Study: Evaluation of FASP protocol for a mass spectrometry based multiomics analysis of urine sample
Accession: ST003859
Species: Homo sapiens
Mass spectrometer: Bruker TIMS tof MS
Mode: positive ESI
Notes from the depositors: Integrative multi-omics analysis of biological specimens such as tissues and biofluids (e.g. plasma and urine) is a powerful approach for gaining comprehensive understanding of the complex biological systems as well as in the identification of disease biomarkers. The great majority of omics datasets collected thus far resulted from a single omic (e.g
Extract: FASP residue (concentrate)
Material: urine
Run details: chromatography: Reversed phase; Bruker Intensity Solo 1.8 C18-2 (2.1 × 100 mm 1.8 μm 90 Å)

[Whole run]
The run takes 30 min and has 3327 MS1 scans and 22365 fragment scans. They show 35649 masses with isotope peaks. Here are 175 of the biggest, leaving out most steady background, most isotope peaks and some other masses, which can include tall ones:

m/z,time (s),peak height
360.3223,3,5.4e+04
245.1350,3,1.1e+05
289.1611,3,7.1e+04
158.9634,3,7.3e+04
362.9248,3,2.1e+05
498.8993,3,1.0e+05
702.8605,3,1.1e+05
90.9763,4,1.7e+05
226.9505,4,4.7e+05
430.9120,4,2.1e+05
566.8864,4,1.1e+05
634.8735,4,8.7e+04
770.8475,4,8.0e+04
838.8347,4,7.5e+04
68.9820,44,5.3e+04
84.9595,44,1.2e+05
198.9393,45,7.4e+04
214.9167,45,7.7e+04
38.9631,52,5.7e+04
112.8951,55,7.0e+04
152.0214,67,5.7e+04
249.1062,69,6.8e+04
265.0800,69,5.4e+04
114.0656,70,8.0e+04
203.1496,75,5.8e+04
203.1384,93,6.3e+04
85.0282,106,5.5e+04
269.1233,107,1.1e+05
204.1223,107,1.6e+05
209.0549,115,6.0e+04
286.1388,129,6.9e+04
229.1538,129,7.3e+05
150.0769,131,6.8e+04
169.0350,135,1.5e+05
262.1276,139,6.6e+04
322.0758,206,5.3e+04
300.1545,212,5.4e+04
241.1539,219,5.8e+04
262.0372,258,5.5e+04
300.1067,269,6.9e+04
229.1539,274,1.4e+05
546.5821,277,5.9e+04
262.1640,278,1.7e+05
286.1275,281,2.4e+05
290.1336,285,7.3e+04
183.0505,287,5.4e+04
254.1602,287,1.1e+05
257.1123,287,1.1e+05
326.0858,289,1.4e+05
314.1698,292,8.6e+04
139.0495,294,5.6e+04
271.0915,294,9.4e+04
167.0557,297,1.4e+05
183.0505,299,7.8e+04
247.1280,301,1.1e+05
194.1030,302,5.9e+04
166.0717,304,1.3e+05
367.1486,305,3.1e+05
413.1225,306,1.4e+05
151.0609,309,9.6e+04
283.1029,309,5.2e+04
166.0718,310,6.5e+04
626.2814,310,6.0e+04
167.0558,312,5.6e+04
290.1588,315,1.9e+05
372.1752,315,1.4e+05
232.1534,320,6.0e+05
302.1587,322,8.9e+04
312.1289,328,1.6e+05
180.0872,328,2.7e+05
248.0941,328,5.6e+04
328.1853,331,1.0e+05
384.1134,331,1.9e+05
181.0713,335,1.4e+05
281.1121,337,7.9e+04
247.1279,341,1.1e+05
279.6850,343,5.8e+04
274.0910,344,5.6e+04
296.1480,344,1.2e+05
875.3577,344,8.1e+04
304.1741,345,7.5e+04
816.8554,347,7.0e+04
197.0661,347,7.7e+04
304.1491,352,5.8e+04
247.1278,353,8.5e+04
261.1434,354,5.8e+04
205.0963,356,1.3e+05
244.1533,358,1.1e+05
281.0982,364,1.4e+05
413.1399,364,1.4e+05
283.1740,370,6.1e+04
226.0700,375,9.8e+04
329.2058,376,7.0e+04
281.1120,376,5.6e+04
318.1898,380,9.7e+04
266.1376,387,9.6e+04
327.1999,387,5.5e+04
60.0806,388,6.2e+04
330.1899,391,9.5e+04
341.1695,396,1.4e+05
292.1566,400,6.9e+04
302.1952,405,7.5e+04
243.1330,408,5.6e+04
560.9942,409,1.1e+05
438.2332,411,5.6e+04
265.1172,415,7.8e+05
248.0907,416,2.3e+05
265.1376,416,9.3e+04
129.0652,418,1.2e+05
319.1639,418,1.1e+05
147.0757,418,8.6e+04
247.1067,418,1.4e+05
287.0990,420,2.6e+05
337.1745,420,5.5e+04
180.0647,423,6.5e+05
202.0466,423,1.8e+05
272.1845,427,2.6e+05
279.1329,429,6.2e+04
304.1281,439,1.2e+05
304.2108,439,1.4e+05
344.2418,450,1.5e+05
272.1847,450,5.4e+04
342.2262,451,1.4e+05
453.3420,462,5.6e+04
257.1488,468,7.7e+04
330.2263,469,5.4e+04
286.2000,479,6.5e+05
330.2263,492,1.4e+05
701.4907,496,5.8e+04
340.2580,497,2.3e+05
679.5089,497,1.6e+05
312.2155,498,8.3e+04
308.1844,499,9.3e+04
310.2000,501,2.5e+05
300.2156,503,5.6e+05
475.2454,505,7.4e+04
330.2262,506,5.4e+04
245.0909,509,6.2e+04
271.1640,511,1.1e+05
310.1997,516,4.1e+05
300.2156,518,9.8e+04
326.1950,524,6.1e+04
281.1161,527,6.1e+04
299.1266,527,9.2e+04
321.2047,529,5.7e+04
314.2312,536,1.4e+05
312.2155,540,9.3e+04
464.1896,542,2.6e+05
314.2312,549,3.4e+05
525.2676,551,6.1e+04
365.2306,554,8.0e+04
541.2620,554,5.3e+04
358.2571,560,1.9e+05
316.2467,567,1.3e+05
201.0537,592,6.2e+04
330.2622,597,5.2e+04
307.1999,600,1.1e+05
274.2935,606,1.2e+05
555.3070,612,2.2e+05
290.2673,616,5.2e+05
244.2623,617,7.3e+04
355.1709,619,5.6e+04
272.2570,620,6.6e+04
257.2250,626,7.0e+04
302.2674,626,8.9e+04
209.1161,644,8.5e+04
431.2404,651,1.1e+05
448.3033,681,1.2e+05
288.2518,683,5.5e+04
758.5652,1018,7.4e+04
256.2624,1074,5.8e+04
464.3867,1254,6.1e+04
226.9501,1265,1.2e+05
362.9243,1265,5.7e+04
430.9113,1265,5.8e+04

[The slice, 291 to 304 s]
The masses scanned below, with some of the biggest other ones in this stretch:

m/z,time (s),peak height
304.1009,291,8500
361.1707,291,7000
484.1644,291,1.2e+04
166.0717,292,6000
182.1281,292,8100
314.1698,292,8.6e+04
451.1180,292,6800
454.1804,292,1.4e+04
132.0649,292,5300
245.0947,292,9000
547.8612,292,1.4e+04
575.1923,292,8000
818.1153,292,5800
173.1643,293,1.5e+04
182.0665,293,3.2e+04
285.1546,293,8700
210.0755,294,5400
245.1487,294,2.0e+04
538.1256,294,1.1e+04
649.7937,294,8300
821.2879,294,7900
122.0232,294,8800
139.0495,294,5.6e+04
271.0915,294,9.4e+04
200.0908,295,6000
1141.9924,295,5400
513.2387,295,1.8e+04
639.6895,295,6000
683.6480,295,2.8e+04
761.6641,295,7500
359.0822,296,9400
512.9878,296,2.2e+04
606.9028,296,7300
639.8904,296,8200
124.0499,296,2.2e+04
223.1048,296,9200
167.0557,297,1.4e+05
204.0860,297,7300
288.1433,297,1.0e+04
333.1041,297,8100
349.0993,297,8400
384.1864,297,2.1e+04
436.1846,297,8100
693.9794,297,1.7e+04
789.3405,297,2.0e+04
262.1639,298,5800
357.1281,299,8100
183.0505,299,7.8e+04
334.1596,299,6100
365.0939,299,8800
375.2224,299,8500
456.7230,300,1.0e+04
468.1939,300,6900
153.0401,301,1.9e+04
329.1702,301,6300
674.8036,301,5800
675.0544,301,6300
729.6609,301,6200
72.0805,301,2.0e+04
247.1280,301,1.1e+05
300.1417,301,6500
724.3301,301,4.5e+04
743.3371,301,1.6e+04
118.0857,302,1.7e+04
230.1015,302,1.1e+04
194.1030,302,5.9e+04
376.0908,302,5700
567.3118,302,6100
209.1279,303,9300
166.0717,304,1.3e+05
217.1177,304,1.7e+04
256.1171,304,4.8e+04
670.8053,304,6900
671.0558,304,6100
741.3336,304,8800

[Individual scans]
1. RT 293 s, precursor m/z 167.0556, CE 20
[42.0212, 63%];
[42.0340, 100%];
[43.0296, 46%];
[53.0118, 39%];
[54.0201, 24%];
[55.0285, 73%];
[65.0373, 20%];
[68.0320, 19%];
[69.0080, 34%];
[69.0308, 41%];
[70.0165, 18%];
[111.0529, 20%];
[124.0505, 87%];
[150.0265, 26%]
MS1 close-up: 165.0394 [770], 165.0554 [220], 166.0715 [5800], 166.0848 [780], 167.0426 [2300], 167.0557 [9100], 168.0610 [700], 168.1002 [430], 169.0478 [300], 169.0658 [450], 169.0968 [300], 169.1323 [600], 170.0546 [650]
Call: Losses from the precursor: HNCO to 124.0505. C6H7N4O2+; most likely C6H6N4O2 as [M+H]+. No structure assigned.
Possible structures for C6H6N4O2 [M+H]+ (probability):
7-methylxanthine, Cn1cnc2nc(O)nc(O)c21 24%
1-methyl-7,9-dihydropurine-6,8-dione, Cn1cnc2[nH]c(=O)[nH]c2c1=O 6%
4-methyl-2,5-dihydro-1H-pyrazolo[3,4-d]pyrimidine-3,6-dione, Cc1[nH]c(=O)nc2[nH][nH]c(=O)c12 3%
something else 67%

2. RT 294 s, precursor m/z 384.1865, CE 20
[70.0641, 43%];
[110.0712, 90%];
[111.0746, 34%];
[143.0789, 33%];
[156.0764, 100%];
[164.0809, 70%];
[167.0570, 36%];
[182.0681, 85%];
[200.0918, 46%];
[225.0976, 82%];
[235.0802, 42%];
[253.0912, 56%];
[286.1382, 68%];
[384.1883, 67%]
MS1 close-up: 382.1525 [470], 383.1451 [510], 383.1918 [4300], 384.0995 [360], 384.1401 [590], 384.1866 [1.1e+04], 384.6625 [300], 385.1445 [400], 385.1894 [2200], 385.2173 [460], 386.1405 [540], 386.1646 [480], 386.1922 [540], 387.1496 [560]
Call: Ion formula probably C16H26N5O6+.

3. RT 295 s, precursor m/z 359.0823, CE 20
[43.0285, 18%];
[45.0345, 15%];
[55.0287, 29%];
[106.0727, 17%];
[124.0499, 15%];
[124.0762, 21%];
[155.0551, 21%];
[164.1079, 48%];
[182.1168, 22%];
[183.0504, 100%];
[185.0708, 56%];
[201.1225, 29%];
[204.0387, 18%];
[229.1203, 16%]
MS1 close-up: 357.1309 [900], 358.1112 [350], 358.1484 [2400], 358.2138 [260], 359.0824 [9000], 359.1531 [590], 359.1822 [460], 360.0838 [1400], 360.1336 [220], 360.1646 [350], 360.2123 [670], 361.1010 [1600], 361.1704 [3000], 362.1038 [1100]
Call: Losses from the precursor: C6H8O6 to 183.0504. By mass alone: 124.0499 C5H6N3O+, 55.0287 C2H3N2+.

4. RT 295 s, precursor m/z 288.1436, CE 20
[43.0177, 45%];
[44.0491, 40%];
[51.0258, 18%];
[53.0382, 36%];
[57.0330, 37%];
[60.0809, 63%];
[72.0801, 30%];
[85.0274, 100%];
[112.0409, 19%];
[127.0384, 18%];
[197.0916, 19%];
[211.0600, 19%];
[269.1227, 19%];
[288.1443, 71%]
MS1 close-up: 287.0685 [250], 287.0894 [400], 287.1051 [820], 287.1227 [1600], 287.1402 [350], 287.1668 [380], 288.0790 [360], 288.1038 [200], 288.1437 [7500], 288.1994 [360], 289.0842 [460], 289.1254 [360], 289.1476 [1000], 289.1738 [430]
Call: Ion formula C13H22NO6+; adduct and structure open. A better scan would help confirm this.

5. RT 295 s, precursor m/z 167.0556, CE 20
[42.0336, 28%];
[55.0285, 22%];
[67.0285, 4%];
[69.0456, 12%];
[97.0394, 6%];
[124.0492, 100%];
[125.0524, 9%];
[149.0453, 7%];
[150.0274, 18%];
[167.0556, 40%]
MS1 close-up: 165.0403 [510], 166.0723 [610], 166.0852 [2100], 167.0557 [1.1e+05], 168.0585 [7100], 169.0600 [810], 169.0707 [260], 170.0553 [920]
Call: Losses from the precursor: HNCO to 124.0492. Ion formula C6H7N4O2+; adduct and structure open. A better scan would help confirm this.

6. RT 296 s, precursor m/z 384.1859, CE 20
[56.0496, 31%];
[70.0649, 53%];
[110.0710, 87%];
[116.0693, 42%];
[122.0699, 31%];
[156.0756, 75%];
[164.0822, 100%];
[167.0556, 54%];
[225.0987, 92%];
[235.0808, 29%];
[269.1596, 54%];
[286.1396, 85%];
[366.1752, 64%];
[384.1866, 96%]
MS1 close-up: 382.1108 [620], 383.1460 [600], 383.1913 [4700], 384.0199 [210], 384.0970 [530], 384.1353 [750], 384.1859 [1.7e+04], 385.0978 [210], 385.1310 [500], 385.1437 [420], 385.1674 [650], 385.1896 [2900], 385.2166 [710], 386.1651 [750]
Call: Losses from the precursor: H2O to 366.1752. Ion formula probably C16H26N5O6+.

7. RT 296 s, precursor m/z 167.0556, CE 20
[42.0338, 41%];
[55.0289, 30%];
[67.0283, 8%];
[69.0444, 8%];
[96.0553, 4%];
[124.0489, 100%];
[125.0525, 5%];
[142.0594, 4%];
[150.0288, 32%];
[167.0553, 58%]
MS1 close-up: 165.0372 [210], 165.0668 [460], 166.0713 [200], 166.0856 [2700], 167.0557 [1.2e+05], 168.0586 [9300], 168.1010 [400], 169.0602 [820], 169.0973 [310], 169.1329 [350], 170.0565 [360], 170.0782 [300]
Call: Losses from the precursor: NH3 to 150.0288, HNCO to 124.0489. Ion formula C6H7N4O2+; adduct and structure open. A better scan would help confirm this.

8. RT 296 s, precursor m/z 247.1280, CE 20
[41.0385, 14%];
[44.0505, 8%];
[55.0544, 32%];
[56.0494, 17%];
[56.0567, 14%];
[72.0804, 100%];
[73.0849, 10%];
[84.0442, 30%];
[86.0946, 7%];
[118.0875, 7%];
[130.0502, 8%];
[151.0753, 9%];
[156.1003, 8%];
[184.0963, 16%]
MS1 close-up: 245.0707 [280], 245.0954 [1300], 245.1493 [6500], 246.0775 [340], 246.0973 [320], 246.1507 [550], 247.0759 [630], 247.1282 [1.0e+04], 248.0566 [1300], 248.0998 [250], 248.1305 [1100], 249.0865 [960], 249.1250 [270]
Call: [M+H]+ of C10H18N2O5; best candidate, uncertain: gamma-glutamylvaline, CC(C)C(NC(=O)CCC(N)C(=O)O)C(=O)O.
Possible structures for C10H18N2O5 [M+H]+ (probability):
gamma-glutamylvaline, CC(C)C(NC(=O)CCC(N)C(=O)O)C(=O)O 67%
something else 33%

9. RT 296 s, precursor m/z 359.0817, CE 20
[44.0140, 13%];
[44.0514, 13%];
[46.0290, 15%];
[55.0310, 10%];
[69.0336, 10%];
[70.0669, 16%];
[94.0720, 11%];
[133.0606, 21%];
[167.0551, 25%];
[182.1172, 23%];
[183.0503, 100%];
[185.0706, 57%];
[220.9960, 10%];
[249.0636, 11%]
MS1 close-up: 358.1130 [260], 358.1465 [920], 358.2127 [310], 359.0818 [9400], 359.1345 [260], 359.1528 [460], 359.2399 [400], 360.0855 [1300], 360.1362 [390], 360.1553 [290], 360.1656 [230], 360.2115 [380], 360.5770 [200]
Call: Losses from the precursor: C6H8O6 to 183.0503. By mass alone: 69.0336 C4H5O+.

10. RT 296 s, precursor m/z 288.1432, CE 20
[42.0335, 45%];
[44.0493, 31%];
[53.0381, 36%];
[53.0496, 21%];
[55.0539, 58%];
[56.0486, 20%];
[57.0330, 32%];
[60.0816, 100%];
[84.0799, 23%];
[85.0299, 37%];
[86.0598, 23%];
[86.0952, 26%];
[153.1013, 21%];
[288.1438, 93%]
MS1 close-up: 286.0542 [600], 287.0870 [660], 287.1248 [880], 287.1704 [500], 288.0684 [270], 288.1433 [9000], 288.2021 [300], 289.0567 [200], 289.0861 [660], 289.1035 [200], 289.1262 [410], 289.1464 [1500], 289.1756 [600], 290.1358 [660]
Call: Ion formula C13H22NO6+; adduct and structure open. A better scan would help confirm this.

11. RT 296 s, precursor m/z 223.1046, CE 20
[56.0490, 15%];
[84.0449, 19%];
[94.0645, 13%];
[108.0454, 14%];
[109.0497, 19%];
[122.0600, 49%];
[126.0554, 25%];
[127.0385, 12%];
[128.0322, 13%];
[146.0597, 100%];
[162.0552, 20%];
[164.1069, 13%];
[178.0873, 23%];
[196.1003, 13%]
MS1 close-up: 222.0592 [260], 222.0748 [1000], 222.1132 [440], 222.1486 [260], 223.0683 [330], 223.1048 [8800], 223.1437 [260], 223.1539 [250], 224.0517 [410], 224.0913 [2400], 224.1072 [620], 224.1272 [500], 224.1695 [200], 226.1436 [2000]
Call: By mass alone: 127.0385 C6H7O3+, 94.0645 C6H8N+, 56.0490 C3H6N+. Formula candidates: C9H16N2NaO3+, score 0.14.

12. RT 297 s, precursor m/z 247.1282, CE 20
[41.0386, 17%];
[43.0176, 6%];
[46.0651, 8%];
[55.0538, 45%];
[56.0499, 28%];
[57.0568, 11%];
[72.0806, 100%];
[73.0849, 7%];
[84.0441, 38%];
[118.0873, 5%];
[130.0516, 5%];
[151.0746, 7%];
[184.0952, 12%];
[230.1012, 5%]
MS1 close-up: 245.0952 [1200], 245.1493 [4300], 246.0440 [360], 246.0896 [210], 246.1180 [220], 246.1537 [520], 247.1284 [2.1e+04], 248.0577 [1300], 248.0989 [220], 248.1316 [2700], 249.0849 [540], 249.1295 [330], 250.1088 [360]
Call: [M+H]+ of C10H18N2O5; best candidate, uncertain: gamma-glutamylvaline, CC(C)C(NC(=O)CCC(N)C(=O)O)C(=O)O. Likely class: Carboxylic acids and derivatives.
Possible structures for C10H18N2O5 [M+H]+ (probability):
gamma-glutamylvaline, CC(C)C(NC(=O)CCC(N)C(=O)O)C(=O)O 69%
something else 31%

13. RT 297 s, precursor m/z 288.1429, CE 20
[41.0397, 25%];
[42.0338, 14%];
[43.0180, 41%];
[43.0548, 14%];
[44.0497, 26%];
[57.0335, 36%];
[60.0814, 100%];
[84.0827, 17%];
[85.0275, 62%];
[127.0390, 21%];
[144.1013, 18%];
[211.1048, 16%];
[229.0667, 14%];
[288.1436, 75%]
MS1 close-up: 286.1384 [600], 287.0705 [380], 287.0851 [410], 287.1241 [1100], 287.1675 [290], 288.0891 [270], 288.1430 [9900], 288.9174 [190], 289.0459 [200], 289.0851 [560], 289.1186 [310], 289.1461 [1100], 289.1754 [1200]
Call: Ion formula C13H22NO6+; adduct and structure open.

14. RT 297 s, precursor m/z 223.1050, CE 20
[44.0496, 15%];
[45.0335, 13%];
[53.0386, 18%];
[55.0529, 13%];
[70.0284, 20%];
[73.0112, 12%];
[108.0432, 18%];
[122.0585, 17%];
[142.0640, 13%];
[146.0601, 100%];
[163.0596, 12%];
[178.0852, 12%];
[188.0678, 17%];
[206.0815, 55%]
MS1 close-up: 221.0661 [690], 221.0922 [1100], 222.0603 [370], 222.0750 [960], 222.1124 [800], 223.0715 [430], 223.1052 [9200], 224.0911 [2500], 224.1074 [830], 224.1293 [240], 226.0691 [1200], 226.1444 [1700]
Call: Losses from the precursor: H2O + NH3 to 188.0678. By mass alone: 163.0596 C6H11O5+, 70.0284 C3H4NO+, 53.0386 C4H5+, 45.0335 C2H5O+, 44.0496 C2H6N+.

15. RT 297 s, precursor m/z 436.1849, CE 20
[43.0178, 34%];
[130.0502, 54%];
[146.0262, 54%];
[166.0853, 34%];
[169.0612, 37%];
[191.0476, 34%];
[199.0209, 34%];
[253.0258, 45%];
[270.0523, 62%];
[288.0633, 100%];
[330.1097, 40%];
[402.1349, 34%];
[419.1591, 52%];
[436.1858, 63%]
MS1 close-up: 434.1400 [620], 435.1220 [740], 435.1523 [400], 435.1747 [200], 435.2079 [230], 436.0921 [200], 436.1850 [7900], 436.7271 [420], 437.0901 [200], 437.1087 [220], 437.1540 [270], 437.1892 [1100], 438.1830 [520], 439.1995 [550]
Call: Losses from the precursor: NH3 to 419.1591. By mass alone: 43.0178 C2H3O+. Formula candidates: C19H31N3NaO5S+, score 0.13.

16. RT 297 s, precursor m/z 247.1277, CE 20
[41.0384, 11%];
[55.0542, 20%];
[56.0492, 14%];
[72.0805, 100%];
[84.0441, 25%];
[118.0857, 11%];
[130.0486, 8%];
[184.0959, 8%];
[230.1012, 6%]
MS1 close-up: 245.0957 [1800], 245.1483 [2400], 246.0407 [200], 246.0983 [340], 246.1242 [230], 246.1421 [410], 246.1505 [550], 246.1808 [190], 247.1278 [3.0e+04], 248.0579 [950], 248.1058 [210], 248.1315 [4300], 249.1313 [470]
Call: Ion formula C10H19N2O5+; adduct and structure open. Likely class: Carboxylic acids and derivatives.

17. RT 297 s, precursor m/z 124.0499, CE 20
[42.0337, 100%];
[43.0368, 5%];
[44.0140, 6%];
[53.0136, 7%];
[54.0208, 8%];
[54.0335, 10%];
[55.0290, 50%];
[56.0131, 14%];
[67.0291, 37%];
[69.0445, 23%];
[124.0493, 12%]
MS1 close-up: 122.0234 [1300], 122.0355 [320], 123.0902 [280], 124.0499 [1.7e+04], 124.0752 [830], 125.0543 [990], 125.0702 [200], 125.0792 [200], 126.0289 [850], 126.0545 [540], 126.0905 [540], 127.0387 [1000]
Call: Elutes with scan 1, which has this ion among its fragments, so it may be a piece broken off in the ion source. Going by this scan only: C5H6N3O+; most likely C5H5N3O as [M+H]+. No structure assigned.

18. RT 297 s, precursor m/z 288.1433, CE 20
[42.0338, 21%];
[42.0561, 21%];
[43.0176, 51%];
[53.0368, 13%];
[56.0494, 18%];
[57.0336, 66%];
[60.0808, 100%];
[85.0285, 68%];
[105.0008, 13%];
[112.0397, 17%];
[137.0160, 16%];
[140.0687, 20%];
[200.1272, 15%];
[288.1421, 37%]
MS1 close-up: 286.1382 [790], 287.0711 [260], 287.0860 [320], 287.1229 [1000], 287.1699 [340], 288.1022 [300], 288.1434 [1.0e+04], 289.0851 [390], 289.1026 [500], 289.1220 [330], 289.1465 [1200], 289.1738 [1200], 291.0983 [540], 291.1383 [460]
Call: Ion formula C13H22NO6+; adduct and structure open. A better scan would help confirm this.

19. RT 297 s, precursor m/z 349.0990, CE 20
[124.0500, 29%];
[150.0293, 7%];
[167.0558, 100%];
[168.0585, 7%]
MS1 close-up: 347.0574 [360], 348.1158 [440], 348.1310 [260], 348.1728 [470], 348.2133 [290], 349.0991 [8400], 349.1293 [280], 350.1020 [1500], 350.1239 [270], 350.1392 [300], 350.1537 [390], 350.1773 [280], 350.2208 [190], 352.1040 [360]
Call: Likely siloxane background ion.

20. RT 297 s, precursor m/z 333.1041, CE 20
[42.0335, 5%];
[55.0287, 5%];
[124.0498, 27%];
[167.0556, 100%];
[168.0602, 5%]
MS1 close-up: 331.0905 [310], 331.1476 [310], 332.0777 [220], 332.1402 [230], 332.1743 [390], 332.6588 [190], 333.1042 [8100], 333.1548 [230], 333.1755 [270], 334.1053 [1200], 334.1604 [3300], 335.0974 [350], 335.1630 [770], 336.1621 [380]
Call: Comes out with scan 1, and the two masses fit one molecule, C6H6N4O2, as [M+H]+ there and [2M+H]+ here. So this ion is probably C12H13N8O4+.

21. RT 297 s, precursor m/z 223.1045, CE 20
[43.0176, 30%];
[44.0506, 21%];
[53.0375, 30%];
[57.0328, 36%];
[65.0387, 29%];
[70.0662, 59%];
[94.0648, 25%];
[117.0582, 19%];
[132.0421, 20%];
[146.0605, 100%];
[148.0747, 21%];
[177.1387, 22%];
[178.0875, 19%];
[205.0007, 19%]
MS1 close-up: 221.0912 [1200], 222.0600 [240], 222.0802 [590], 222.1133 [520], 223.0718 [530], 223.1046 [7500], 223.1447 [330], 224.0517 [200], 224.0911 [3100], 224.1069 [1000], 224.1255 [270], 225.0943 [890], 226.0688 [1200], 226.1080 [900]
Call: Losses from the precursor: C3H9NO2 to 132.0421. By mass alone: 94.0648 C6H8N+, 65.0387 C5H5+, 57.0328 C3H5O+, 43.0176 C2H3O+.

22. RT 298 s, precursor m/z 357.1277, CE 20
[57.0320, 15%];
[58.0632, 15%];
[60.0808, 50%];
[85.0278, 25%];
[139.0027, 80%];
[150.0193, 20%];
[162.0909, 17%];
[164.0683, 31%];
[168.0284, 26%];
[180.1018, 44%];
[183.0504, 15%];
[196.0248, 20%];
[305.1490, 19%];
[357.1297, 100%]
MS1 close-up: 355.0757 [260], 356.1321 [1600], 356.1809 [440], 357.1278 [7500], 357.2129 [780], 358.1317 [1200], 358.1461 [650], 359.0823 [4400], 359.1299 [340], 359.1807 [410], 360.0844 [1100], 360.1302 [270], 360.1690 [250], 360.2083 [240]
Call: By mass alone: 85.0278 C4H5O2+, 60.0808 C3H10N+.

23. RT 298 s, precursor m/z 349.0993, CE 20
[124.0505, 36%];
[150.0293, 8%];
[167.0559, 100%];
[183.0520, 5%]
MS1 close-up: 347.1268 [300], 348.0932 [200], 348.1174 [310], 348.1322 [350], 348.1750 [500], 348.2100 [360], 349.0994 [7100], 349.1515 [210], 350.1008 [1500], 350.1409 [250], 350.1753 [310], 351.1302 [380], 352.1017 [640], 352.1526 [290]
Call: Likely siloxane background ion.

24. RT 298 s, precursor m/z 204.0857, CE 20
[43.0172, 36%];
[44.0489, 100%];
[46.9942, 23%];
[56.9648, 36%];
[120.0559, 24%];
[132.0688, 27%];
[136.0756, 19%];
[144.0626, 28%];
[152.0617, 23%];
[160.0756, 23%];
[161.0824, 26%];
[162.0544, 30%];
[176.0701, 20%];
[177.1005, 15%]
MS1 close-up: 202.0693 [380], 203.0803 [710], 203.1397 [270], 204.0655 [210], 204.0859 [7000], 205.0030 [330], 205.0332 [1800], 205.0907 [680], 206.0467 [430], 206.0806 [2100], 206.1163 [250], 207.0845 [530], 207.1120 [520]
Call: Ion formula probably C8H14NO5+.

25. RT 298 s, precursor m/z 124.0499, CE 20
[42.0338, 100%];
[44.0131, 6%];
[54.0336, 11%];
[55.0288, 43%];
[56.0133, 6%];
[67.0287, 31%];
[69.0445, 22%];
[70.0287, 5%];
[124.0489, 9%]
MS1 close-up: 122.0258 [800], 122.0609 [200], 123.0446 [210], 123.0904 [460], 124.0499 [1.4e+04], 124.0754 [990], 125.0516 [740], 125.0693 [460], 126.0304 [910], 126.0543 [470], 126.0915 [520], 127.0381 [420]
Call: Comes out with scan 1, which has this ion among its fragments, so it may be a piece formed before the scan. Without that clue: Ion formula C5H6N3O+; adduct and structure open.

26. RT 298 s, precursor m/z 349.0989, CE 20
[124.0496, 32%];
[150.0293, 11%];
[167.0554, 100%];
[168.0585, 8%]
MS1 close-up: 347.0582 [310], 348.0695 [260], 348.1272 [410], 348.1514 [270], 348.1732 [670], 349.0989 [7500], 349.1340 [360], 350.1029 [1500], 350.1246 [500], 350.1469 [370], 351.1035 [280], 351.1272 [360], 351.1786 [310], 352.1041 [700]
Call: Likely siloxane background ion.

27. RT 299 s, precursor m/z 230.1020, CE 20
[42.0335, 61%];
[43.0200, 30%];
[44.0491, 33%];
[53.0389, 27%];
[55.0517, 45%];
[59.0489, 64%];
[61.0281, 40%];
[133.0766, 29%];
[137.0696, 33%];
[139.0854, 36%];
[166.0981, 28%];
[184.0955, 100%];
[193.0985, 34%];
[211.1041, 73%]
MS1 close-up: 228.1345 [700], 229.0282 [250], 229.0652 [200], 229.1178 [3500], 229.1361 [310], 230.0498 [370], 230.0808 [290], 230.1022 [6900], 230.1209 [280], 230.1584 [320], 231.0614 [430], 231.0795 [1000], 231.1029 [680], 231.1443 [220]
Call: Elutes with scan 8, and the two masses fit one molecule, C10H18N2O5, as [M+H]+ there and [M+H-NH3]+ here. So this ion is probably C10H16NO5+.

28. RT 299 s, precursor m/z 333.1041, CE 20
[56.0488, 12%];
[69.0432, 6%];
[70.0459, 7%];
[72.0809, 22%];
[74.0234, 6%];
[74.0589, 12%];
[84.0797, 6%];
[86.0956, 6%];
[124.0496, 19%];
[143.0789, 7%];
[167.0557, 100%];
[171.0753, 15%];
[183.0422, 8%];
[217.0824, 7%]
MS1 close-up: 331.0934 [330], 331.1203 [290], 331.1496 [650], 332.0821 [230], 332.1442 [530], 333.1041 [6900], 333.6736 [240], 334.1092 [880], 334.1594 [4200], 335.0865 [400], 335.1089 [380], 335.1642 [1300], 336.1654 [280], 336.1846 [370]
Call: Elutes with scan 1, and together they fit one molecule, C6H6N4O2, as [M+H]+ there and [2M+H]+ here. That would make the ion C12H13N8O4+.

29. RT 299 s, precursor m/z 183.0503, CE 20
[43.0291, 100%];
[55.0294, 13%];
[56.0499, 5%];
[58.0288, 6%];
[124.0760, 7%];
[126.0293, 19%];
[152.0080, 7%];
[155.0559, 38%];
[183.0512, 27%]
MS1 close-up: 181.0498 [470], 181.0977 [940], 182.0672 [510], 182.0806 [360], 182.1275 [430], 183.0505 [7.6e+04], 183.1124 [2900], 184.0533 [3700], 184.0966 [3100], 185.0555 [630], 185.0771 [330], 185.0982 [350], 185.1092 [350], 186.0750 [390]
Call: Ion formula C6H7N4O3+; adduct and structure open.

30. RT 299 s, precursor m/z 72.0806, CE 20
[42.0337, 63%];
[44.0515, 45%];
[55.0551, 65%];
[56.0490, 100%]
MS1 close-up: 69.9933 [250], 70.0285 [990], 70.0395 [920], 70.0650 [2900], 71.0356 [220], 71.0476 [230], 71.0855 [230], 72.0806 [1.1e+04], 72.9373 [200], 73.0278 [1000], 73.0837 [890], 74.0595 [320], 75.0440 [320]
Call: Elutes with scan 8, which has this ion among its fragments, so it may be a piece formed before the scan. From this scan alone: Losses from the precursor: NH3 to 55.0551. Ion formula C4H10N+; adduct and structure open. Possibly formed in the source.

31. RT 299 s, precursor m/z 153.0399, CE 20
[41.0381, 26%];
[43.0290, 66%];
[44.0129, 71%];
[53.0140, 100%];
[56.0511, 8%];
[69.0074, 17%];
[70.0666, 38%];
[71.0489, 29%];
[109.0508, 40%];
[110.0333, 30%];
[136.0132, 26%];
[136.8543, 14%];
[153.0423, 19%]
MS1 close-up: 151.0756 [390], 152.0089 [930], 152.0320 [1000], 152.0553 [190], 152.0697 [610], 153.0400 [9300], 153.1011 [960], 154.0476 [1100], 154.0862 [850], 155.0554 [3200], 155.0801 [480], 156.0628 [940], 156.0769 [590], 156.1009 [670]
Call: Losses from the precursor: NH3 to 136.0132, HNCO to 110.0333, CO2 to 109.0508. C5H5N4O2+; most likely C5H4N4O2 as [M+H]+. No structure assigned.
Possible structures for C5H4N4O2 [M+H]+ (probability):
Oxypurinol, O=c1nc2[nH][nH]cc-2c(=O)[nH]1 44%
2-amino-4-hydroxy-6-oxo-1H-pyrimidine-5-carbonitrile, N#Cc1c(O)nc(N)[nH]c1=O 6%
something else 50%

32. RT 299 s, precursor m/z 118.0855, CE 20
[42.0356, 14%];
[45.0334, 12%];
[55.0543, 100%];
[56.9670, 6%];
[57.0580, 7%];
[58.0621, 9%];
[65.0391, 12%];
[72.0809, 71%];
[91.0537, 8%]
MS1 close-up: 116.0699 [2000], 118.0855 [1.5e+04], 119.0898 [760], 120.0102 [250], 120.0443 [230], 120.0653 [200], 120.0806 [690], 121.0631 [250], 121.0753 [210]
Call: Elutes with scan 16, whose fragments include this mass, so it may be a piece broken off in the ion source. Going by this scan only: Ion formula C5H12NO2+; adduct and structure open. Likely class: Carboxylic acids and derivatives. Possibly formed in the source.

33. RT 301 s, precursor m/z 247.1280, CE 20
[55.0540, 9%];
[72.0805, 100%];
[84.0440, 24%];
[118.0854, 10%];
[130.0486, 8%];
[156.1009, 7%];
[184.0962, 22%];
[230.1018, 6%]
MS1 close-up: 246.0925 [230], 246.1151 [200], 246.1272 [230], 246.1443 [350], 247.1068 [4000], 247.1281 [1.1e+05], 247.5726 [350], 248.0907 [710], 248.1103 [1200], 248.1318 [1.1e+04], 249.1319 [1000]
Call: Ion formula C10H19N2O5+; adduct and structure open.

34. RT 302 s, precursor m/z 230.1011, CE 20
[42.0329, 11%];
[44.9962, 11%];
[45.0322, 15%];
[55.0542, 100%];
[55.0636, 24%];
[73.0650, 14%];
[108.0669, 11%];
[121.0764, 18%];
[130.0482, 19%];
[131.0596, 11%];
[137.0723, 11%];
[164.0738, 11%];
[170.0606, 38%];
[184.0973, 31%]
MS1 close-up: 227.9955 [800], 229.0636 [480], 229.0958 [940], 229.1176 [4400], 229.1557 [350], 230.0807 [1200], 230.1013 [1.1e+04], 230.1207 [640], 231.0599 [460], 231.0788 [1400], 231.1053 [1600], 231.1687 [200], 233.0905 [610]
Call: Comes out with scan 8, and together they fit one molecule, C10H18N2O5, as [M+H]+ there and [M+H-NH3]+ here. So this ion is probably C10H16NO5+.

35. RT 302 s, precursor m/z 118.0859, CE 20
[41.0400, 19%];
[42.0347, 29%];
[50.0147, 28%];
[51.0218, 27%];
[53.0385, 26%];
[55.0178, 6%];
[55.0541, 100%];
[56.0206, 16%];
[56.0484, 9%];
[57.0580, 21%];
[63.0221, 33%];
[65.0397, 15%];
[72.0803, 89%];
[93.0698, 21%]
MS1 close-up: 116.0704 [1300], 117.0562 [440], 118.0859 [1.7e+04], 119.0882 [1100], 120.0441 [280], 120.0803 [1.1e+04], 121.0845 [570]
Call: Comes out with scan 16, whose fragments include this mass, so it may be a piece broken off in the ion source. Going by this scan only: Ion formula C5H12NO2+; adduct and structure open. Possibly formed in the source.

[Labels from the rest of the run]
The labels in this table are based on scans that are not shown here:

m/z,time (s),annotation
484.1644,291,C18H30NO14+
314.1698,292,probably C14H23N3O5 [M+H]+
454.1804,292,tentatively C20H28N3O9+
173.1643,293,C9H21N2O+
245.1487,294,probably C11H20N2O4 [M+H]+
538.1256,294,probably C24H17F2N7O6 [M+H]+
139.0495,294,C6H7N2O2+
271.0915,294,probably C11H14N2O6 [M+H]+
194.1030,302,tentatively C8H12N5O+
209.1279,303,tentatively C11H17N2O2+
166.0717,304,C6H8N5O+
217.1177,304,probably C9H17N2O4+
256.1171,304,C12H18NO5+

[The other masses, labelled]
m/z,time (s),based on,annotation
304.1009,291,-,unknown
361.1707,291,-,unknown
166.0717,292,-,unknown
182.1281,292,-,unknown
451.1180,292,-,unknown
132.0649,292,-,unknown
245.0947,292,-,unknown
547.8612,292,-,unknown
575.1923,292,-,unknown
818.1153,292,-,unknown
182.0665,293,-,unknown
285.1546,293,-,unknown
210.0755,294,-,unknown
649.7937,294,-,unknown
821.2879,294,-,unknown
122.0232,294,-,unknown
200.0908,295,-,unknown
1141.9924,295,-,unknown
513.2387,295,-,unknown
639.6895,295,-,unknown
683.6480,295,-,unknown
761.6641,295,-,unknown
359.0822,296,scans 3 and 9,unknown
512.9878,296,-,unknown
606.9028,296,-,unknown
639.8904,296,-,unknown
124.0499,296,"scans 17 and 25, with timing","C5H6N3O+, probably an in-source fragment of the molecule that gives 167.0557 (C6H6N4O2)"
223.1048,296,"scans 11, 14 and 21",unknown
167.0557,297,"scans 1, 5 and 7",probably C6H6N4O2 [M+H]+
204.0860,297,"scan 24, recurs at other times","tentatively C8H14NO5+ (perhaps background, or a peak's tail)"
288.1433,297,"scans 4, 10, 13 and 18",probably C13H22NO6+
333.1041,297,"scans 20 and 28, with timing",probably [2M+H]+ of the molecule that gives 167.0557 (C6H6N4O2)
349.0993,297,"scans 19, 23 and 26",probably a siloxane background ion
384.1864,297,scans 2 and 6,tentatively C16H26N5O6+
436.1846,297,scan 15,unknown
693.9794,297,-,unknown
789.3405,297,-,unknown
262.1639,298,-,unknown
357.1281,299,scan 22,unknown
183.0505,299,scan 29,C6H7N4O3+
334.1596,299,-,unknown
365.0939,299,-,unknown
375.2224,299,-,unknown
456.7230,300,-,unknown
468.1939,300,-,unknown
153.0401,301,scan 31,probably C5H4N4O2 [M+H]+
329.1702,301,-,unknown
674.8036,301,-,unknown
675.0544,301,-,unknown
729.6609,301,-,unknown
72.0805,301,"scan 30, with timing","C4H10N+, probably an in-source fragment of the molecule that gives 247.1280 (tentatively gamma-glutamylvaline)"
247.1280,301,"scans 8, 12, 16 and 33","tentatively gamma-glutamylvaline, C10H18N2O5 [M+H]+"
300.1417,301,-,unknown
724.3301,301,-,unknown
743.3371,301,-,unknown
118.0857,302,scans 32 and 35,C5H12NO2+
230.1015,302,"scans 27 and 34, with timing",probably [M+H-NH3]+ of the molecule that gives 247.1280 (tentatively gamma-glutamylvaline)
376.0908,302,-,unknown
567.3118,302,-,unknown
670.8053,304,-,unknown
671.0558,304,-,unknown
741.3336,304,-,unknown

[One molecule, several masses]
- At 297 s, 3 masses probably come from one molecule, C6H6N4O2: 167.0557 [M+H]+, 333.1041 [2M+H]+ and 124.0499 fragment.
- At 301 s, 3 masses probably come from one molecule, tentatively gamma-glutamylvaline (C10H18N2O5): 247.1280 [M+H]+, 230.1015 [M+H-NH3]+ and 72.0805 fragment.